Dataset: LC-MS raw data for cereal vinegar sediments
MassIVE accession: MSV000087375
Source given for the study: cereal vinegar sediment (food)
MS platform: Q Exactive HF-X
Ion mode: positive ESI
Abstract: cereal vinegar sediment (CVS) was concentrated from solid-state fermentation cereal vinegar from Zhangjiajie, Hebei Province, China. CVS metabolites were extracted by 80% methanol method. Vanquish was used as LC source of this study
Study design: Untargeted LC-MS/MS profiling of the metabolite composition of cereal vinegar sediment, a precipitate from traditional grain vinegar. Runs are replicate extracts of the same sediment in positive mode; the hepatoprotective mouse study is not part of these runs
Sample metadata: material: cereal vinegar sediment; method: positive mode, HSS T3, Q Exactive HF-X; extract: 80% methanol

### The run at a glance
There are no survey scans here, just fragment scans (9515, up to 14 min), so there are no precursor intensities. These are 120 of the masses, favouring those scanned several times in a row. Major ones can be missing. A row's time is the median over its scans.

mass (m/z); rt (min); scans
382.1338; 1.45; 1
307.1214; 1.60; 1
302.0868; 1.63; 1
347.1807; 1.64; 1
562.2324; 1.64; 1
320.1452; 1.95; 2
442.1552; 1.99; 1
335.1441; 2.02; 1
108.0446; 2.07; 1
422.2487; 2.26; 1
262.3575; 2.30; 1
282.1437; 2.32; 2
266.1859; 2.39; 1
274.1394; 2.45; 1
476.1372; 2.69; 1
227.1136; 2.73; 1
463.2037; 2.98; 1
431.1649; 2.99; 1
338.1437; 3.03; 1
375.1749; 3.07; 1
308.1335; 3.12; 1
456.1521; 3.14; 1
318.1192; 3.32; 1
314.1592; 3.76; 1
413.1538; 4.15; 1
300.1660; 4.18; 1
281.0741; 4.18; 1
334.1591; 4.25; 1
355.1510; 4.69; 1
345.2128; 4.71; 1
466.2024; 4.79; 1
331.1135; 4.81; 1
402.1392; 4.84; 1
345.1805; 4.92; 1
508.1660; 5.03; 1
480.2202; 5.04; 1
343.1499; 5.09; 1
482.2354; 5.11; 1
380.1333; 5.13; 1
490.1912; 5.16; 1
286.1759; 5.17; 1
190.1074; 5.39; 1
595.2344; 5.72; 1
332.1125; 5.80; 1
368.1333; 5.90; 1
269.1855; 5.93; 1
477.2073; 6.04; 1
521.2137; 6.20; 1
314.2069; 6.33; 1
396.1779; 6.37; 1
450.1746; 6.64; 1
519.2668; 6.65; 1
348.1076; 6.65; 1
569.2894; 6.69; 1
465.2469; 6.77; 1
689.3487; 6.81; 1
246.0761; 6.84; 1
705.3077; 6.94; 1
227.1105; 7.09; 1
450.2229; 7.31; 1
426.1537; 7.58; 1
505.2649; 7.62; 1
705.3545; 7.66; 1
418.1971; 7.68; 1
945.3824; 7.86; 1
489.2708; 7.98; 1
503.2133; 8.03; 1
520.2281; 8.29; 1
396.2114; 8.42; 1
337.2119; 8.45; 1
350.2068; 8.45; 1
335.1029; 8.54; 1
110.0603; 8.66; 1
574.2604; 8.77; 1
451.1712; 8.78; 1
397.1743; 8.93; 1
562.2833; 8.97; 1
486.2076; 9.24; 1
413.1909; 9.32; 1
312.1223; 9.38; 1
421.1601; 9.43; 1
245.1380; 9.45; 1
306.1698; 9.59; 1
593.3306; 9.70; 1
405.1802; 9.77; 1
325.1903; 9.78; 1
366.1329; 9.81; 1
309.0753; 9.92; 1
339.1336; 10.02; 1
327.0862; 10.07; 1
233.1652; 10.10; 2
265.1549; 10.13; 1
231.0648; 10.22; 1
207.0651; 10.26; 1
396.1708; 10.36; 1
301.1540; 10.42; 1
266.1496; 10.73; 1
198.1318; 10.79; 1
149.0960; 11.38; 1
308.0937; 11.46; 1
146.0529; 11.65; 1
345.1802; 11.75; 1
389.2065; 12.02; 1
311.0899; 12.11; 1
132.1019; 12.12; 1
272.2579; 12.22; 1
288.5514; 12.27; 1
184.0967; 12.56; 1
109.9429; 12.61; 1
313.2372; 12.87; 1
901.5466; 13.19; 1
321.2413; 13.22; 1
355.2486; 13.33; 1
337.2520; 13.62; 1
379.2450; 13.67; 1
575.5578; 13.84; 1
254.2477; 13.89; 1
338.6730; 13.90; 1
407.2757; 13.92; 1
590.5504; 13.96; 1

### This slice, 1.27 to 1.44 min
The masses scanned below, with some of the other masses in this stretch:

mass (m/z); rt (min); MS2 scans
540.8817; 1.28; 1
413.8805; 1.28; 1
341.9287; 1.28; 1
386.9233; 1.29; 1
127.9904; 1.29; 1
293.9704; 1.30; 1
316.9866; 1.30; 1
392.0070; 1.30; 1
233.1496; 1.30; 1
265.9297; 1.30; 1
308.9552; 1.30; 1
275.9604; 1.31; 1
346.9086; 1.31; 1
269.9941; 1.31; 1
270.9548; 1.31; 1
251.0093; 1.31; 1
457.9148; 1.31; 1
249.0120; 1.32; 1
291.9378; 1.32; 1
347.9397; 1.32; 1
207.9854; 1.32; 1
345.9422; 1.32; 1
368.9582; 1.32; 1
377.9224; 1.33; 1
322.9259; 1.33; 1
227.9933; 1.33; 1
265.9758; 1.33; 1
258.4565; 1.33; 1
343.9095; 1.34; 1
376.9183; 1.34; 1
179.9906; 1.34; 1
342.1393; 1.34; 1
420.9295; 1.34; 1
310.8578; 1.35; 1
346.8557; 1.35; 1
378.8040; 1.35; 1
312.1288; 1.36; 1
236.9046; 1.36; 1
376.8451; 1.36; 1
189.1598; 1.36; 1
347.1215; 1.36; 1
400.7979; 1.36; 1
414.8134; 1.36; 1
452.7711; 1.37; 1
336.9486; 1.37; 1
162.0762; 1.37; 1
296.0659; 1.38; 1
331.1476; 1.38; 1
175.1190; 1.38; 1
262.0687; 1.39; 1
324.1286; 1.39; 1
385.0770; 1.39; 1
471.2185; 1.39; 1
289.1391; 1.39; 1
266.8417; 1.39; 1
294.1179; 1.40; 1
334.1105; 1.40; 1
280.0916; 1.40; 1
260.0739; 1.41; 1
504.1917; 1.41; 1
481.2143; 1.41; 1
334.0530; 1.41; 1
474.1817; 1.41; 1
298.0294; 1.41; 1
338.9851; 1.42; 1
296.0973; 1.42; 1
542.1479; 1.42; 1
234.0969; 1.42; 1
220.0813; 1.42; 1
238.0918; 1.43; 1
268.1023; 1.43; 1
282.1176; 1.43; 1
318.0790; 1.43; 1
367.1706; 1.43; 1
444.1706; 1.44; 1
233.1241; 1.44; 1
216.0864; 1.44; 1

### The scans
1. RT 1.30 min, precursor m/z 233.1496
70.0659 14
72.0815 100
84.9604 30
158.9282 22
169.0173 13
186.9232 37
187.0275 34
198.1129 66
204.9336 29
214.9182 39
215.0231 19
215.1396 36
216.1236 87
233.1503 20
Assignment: Ion formula C10H21N2O4+; adduct and structure open.
Annotated peaks:
  233.1503 = C10H21N2O4+ precursor
  216.1236 = C10H18NO4+ (loss of NH3)
  215.1396 = C10H19N2O3+ (loss of H2O)
  198.1129 = C10H16NO3+ (loss of H2O + NH3)
  72.0815 = C4H10N+
  70.0659 = C4H8N+

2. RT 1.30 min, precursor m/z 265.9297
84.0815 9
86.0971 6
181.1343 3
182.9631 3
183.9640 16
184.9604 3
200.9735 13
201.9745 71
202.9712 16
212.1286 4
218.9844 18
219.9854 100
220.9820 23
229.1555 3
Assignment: Reads as inorganic or metal-containing ion.

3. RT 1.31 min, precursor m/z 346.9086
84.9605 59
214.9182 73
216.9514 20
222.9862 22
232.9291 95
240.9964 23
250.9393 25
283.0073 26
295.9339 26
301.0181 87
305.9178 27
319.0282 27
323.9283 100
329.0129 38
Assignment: Reads as inorganic or metal-containing ion.

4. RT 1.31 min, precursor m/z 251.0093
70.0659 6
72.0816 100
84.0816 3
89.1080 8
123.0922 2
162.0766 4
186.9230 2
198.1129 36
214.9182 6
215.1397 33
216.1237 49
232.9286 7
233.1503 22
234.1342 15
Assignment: No formula scored well. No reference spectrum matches.

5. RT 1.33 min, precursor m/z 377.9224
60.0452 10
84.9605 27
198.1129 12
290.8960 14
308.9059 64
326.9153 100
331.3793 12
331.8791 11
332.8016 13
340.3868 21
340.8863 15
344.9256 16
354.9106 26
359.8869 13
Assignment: Reads as inorganic or metal-containing ion.

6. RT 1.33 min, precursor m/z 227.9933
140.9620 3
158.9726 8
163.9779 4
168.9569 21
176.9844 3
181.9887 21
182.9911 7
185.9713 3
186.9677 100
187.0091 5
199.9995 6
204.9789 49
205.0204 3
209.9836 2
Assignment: Reads as inorganic or metal-containing ion.

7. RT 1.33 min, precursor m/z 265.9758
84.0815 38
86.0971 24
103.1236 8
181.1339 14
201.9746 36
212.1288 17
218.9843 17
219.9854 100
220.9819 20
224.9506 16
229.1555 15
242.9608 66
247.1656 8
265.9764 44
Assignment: Reads as inorganic or metal-containing ion.

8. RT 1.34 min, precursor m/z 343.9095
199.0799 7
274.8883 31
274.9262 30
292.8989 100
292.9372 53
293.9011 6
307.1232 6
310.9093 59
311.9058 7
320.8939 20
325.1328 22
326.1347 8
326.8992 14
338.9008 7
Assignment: Reads as inorganic or metal-containing ion.

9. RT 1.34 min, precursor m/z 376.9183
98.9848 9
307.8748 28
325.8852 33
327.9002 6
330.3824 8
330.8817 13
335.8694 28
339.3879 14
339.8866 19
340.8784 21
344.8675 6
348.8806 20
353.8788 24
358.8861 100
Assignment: Reads as inorganic or metal-containing ion.

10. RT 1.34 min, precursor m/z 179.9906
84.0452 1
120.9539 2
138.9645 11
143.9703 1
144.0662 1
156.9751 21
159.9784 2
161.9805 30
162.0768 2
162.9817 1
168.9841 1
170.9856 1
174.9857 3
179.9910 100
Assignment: Ion formula C5H3NNaO5+; adduct and structure open. Possibly formed in the source.
Annotated peaks:
  179.9910 = C5H3NNaO5+ precursor
  138.9645 = C3NaO5+ (loss of C2H3N)

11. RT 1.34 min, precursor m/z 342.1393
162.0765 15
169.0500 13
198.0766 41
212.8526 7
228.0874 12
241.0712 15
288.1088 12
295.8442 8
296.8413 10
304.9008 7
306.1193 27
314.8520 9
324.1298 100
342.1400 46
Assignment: Ion C12H24NO10+, likely [M+H]+ of C12H23NO10; structure open.
Annotated peaks:
  342.1400 = C12H24NO10+ precursor
  324.1298 = C12H22NO9+ (loss of H2O)
  306.1193 = C12H20NO8+ (loss of 2 H2O)
  288.1088 = C12H18NO7+ (loss of 3 H2O)
  241.0712 = C11H13O6+
  228.0874 = C10H14NO5+
  198.0766 = C9H12NO4+
  169.0500 = C8H9O4+
  162.0765 = C6H12NO4+

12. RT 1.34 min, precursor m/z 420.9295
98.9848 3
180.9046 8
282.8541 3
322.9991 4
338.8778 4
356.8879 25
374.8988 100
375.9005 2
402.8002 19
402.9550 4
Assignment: Reads as inorganic or metal-containing ion.

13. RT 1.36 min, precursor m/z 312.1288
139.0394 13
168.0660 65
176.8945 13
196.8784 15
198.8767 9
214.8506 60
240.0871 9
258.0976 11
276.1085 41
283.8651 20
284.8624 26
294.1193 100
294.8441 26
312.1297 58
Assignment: Ion C11H22NO9+, likely [M+H]+ of C11H21NO9; structure open.
Annotated peaks:
  312.1297 = C11H22NO9+ precursor
  294.1193 = C11H20NO8+ (loss of H2O)
  276.1085 = C11H18NO7+ (loss of 2 H2O)
  258.0976 = C11H16NO6+ (loss of 3 H2O)
  240.0871 = C11H14NO5+
  168.0660 = C8H10NO3+
  139.0394 = C7H7O3+

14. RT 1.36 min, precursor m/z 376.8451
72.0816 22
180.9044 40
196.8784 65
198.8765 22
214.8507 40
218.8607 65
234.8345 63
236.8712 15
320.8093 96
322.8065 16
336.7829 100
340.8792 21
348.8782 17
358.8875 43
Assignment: Reads as inorganic or metal-containing ion.

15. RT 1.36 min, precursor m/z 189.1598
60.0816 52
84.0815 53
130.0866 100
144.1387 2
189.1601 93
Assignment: Ion formula C9H21N2O2+; adduct and structure open. Likely class: Carboxylic acids and derivatives.
Annotated peaks:
  189.1601 = C9H21N2O2+ precursor
  130.0866 = C6H12NO2+ (loss of C3H9N)
  84.0815 = C5H10N+
  60.0816 = C3H10N+

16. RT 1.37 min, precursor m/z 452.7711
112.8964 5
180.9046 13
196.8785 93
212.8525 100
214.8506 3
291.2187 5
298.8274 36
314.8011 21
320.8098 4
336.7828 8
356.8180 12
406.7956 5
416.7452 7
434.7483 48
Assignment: Reads as inorganic or metal-containing ion.

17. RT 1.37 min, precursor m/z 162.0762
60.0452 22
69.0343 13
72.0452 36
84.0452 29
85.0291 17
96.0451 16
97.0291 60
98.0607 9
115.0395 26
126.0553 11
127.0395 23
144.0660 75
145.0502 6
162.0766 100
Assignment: Ion formula C6H12NO4+; adduct and structure open.
Annotated peaks:
  162.0766 = C6H12NO4+ precursor
  145.0502 = C6H9O4+ (loss of NH3)
  144.0660 = C6H10NO3+ (loss of H2O)
  127.0395 = C6H7O3+ (loss of H2O + NH3)
  126.0553 = C6H8NO2+ (loss of 2 H2O)
  115.0395 = C5H7O3+ (loss of CH5NO)
  98.0607 = C5H8NO+ (loss of CH2O2 + H2O)
  97.0291 = C5H5O2+
  96.0451 = C5H6NO+
  85.0291 = C4H5O2+ (loss of C2H7NO2)
  84.0452 = C4H6NO+ (loss of C2H6O3)
  72.0452 = C3H6NO+ (loss of C3H6O3)
  69.0343 = C4H5O+ (loss of C2H7NO3)
  60.0452 = C2H6NO+

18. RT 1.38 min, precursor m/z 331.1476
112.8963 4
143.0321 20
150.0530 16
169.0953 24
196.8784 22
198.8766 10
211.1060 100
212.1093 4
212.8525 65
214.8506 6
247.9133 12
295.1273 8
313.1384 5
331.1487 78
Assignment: Ion C12H24N2NaO7+, likely [M+Na]+ of C12H24N2O7; structure open.
Annotated peaks:
  331.1487 = C12H24N2NaO7+ precursor
  313.1384 = C12H22N2NaO6+ (loss of H2O)
  211.1060 = C8H16N2NaO3+
  169.0953 = C6H14N2NaO2+
  150.0530 = C6H9NNaO2+
  143.0321 = C4H8NaO4+

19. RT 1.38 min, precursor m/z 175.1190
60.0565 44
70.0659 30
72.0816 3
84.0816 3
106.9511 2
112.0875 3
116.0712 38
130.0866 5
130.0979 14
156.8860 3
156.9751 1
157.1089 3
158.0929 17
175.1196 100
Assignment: Level 2: Arginine | C6H14N4O2 | [M+H]+ | N=C(N)NCCCC(N)C(=O)O.
Annotated peaks:
  175.1196 = C6H15N4O2+ precursor
  158.0929 = C6H12N3O2+ (loss of NH3)
  157.1089 = C6H13N4O+ (loss of H2O)
  130.0979 = C5H12N3O+ (loss of CH3NO)
  116.0712 = C5H10NO2+ (*CCCC(N)C(=O)O)
  112.0875 = C5H10N3+ (loss of CH5NO2)
  72.0816 = C4H10N+
  70.0659 = C4H8N+

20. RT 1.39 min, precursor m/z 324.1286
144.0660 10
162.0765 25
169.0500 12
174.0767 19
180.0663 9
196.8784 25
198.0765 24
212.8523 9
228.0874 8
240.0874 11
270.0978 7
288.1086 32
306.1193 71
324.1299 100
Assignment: Appears at about the same time as scan 11, and the two masses fit one molecule, C12H23NO10, as [M+H]+ there and [M+H-H2O]+ here. That would make the ion C12H22NO9+.
Annotated peaks:
  324.1299 = C12H22NO9+ precursor
  306.1193 = C12H20NO8+ (loss of H2O)
  288.1086 = C12H18NO7+ (loss of 2 H2O)
  270.0978 = C12H16NO6+ (loss of 3 H2O)
  240.0874 = C11H14NO5+
  228.0874 = C10H14NO5+
  198.0765 = C9H12NO4+
  180.0663 = C9H10NO3+
  174.0767 = C7H12NO4+
  169.0500 = C8H9O4+
  162.0765 = C6H12NO4+
  144.0660 = C6H10NO3+

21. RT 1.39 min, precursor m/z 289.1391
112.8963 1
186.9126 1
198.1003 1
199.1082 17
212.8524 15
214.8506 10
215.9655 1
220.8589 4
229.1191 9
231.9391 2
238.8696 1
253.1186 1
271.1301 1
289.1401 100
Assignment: Best ion formula, uncertain: C12H21N2O6+. This ion alone may not settle the call.

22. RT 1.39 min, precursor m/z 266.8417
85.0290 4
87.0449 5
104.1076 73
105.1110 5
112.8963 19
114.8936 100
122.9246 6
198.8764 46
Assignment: Reads as inorganic or metal-containing ion.

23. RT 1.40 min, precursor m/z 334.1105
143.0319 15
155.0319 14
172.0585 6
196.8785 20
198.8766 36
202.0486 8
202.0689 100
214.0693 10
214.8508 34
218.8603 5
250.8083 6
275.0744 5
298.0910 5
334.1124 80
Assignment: Comes out with scan 13, and together they fit one molecule, C11H21NO9, as [M+H]+ there and [M+Na]+ here. The ion is then C11H21NNaO9+.
Annotated peaks:
  334.1124 = C11H21NNaO9+ precursor
  275.0744 = C9H16NaO8+ (loss of C2H5NO)
  214.0693 = C7H13NNaO5+
  202.0689 = C6H13NNaO5+
  172.0585 = C5H11NNaO4+
  155.0319 = C5H8NaO4+
  143.0319 = C4H8NaO4+

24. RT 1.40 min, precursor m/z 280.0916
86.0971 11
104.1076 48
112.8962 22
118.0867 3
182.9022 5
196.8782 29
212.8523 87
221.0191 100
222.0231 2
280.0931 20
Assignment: Neutral losses: C3H9N to 221.0191. Small ions: 86.0971 C5H12N+. No formula scored well. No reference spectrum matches.

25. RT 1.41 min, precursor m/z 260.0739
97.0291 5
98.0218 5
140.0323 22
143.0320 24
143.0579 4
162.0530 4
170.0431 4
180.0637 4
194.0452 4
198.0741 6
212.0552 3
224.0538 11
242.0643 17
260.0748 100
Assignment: Ion C8H15NNaO7+, likely [M+Na]+ of C8H15NO7; structure open.
Annotated peaks:
  260.0748 = C8H15NNaO7+ precursor
  242.0643 = C8H13NNaO6+ (loss of H2O)
  198.0741 = C7H13NNaO4+ (loss of CH2O3)
  180.0637 = C7H11NNaO3+ (loss of CH4O4)
  170.0431 = C5H9NNaO4+ (loss of C3H6O3)
  143.0320 = C4H8NaO4+
  140.0323 = C4H7NNaO3+
  98.0218 = C2H5NNaO2+
  97.0291 = C5H5O2+

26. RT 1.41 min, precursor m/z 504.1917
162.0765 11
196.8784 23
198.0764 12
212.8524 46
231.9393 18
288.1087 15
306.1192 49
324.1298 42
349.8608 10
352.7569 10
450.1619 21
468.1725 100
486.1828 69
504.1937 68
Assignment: Ion C18H34NO15+, likely [M+H]+ of C18H33NO15; structure open.
Annotated peaks:
  504.1937 = C18H34NO15+ precursor
  486.1828 = C18H32NO14+ (loss of H2O)
  468.1725 = C18H30NO13+ (loss of 2 H2O)
  450.1619 = C18H28NO12+ (loss of 3 H2O)
  324.1298 = C12H22NO9+
  306.1192 = C12H20NO8+
  198.0764 = C9H12NO4+
  162.0765 = C6H12NO4+

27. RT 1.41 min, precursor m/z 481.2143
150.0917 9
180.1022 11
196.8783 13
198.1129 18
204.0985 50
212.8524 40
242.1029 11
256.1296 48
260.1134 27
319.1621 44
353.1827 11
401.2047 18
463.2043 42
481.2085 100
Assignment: Neutral losses: C6H10O5 to 319.1621. Small ions: 150.0917 C9H12NO+. Tentative formulas, best first: C18H33N4O11+ 0.08. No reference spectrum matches.

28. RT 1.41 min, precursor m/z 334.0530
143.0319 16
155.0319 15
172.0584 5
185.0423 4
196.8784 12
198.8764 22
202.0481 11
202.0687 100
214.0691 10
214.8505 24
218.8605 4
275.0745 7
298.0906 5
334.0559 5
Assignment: Ion formula C10H17KNO9+; adduct and structure open. This ion alone may not settle the call.

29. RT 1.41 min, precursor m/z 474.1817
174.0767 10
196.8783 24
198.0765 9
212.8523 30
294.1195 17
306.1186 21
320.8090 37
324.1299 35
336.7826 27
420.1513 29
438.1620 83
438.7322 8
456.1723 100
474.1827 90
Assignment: Ion C17H32NO14+, likely [M+H]+ of C17H31NO14; structure open.
Annotated peaks:
  474.1827 = C17H32NO14+ precursor
  456.1723 = C17H30NO13+ (loss of H2O)
  438.1620 = C17H28NO12+ (loss of 2 H2O)
  420.1513 = C17H26NO11+ (loss of 3 H2O)
  324.1299 = C12H22NO9+
  306.1186 = C12H20NO8+
  294.1195 = C11H20NO8+
  198.0765 = C9H12NO4+
  174.0767 = C7H12NO4+

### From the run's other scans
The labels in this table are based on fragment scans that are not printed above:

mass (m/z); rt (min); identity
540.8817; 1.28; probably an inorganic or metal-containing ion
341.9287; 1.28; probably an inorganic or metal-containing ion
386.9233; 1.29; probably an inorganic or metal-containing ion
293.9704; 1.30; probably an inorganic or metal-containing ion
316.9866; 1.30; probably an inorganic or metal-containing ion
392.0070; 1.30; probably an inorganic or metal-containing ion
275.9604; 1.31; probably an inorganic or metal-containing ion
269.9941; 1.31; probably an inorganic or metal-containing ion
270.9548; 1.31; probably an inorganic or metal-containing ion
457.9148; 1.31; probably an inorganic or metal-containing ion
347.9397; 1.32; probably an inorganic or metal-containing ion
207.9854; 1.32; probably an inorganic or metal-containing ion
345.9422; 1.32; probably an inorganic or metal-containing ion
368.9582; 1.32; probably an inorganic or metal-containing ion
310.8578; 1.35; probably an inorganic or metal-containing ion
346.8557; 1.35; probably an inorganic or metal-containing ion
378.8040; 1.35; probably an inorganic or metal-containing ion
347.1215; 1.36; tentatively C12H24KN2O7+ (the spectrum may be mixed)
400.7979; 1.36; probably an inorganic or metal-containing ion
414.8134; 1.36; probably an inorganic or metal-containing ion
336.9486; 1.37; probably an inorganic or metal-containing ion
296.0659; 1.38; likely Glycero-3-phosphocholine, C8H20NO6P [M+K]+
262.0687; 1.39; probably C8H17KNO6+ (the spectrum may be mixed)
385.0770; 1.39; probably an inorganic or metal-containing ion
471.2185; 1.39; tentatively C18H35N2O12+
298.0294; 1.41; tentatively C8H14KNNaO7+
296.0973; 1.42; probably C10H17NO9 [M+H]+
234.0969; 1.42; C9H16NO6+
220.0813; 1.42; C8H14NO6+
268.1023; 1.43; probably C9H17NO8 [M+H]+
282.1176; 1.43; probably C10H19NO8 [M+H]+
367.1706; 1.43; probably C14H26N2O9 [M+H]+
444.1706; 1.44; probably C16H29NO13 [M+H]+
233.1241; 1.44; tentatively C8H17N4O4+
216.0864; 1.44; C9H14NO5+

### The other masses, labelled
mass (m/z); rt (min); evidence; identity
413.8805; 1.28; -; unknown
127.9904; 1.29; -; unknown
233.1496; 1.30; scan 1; C10H21N2O4+
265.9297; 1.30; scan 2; probably an inorganic or metal-containing ion
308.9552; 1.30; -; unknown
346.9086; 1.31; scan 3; probably an inorganic or metal-containing ion
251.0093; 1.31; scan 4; unknown
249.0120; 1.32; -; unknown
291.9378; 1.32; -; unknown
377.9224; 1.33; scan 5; probably an inorganic or metal-containing ion
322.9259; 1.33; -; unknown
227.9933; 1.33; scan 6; probably an inorganic or metal-containing ion
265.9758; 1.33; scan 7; probably an inorganic or metal-containing ion
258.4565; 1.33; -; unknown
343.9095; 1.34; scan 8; probably an inorganic or metal-containing ion
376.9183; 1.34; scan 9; probably an inorganic or metal-containing ion
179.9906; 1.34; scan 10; probably C5H3NNaO5+
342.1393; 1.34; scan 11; probably C12H23NO10 [M+H]+
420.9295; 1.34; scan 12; probably an inorganic or metal-containing ion
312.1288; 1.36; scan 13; probably C11H21NO9 [M+H]+
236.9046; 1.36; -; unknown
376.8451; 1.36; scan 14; probably an inorganic or metal-containing ion
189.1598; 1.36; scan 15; C9H21N2O2+
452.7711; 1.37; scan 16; probably an inorganic or metal-containing ion
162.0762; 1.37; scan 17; C6H12NO4+
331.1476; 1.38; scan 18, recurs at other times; probably C12H24N2O7 [M+Na]+ (perhaps background, or a peak's tail)
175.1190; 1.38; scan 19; putatively Arginine, C6H14N4O2 [M+H]+
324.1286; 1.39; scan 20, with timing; probably [M+H-H2O]+ of the molecule that gives 342.1393 (C12H23NO10)
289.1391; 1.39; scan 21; tentatively C12H21N2O6+
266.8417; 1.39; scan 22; probably an inorganic or metal-containing ion
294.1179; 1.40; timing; probably [M+H-H2O]+ of the molecule that gives 312.1288 (C11H21NO9)
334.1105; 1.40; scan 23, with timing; probably [M+Na]+ of the molecule that gives 312.1288 (C11H21NO9)
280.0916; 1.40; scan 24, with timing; probably [M+Na]+ of the molecule that gives 296.0659 (likely Glycero-3-phosphocholine)
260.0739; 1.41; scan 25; probably C8H15NO7 [M+Na]+
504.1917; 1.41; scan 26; probably C18H33NO15 [M+H]+
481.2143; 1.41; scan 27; unknown
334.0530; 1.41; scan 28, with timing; probably [M+K]+ of the molecule that gives 296.0973 (C10H17NO9)
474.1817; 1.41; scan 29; probably C17H31NO14 [M+H]+
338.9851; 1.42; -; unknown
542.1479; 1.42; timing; probably [M+K]+ of the molecule that gives 504.1917 (C18H33NO15)
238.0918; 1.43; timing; probably [M+H]+ of the molecule that gives 260.0739 (C8H15NO7)
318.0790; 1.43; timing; probably [M+Na]+ of the molecule that gives 296.0973 (C10H17NO9)

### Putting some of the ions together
- At 1.34 min, 2 masses probably come from one molecule, C12H23NO10: 342.1393 [M+H]+ and 324.1286 [M+H-H2O]+.
- At 1.36 min, 3 masses probably come from one molecule, C11H21NO9: 312.1288 [M+H]+, 334.1105 [M+Na]+ and 294.1179 [M+H-H2O]+.
- At 1.38 min, 2 masses probably come from one molecule, likely Glycero-3-phosphocholine (C8H20NO6P): 296.0659 [M+K]+ and 280.0916 [M+Na]+.
- At 1.41 min, 2 masses probably come from one molecule, C8H15NO7: 260.0739 [M+Na]+ and 238.0918 [M+H]+.
- At 1.41 min, 2 masses probably come from one molecule, C18H33NO15: 504.1917 [M+H]+ and 542.1479 [M+K]+.
- At 1.42 min, 3 masses probably come from one molecule, C10H17NO9: 296.0973 [M+H]+, 318.0790 [M+Na]+ and 334.0530 [M+K]+.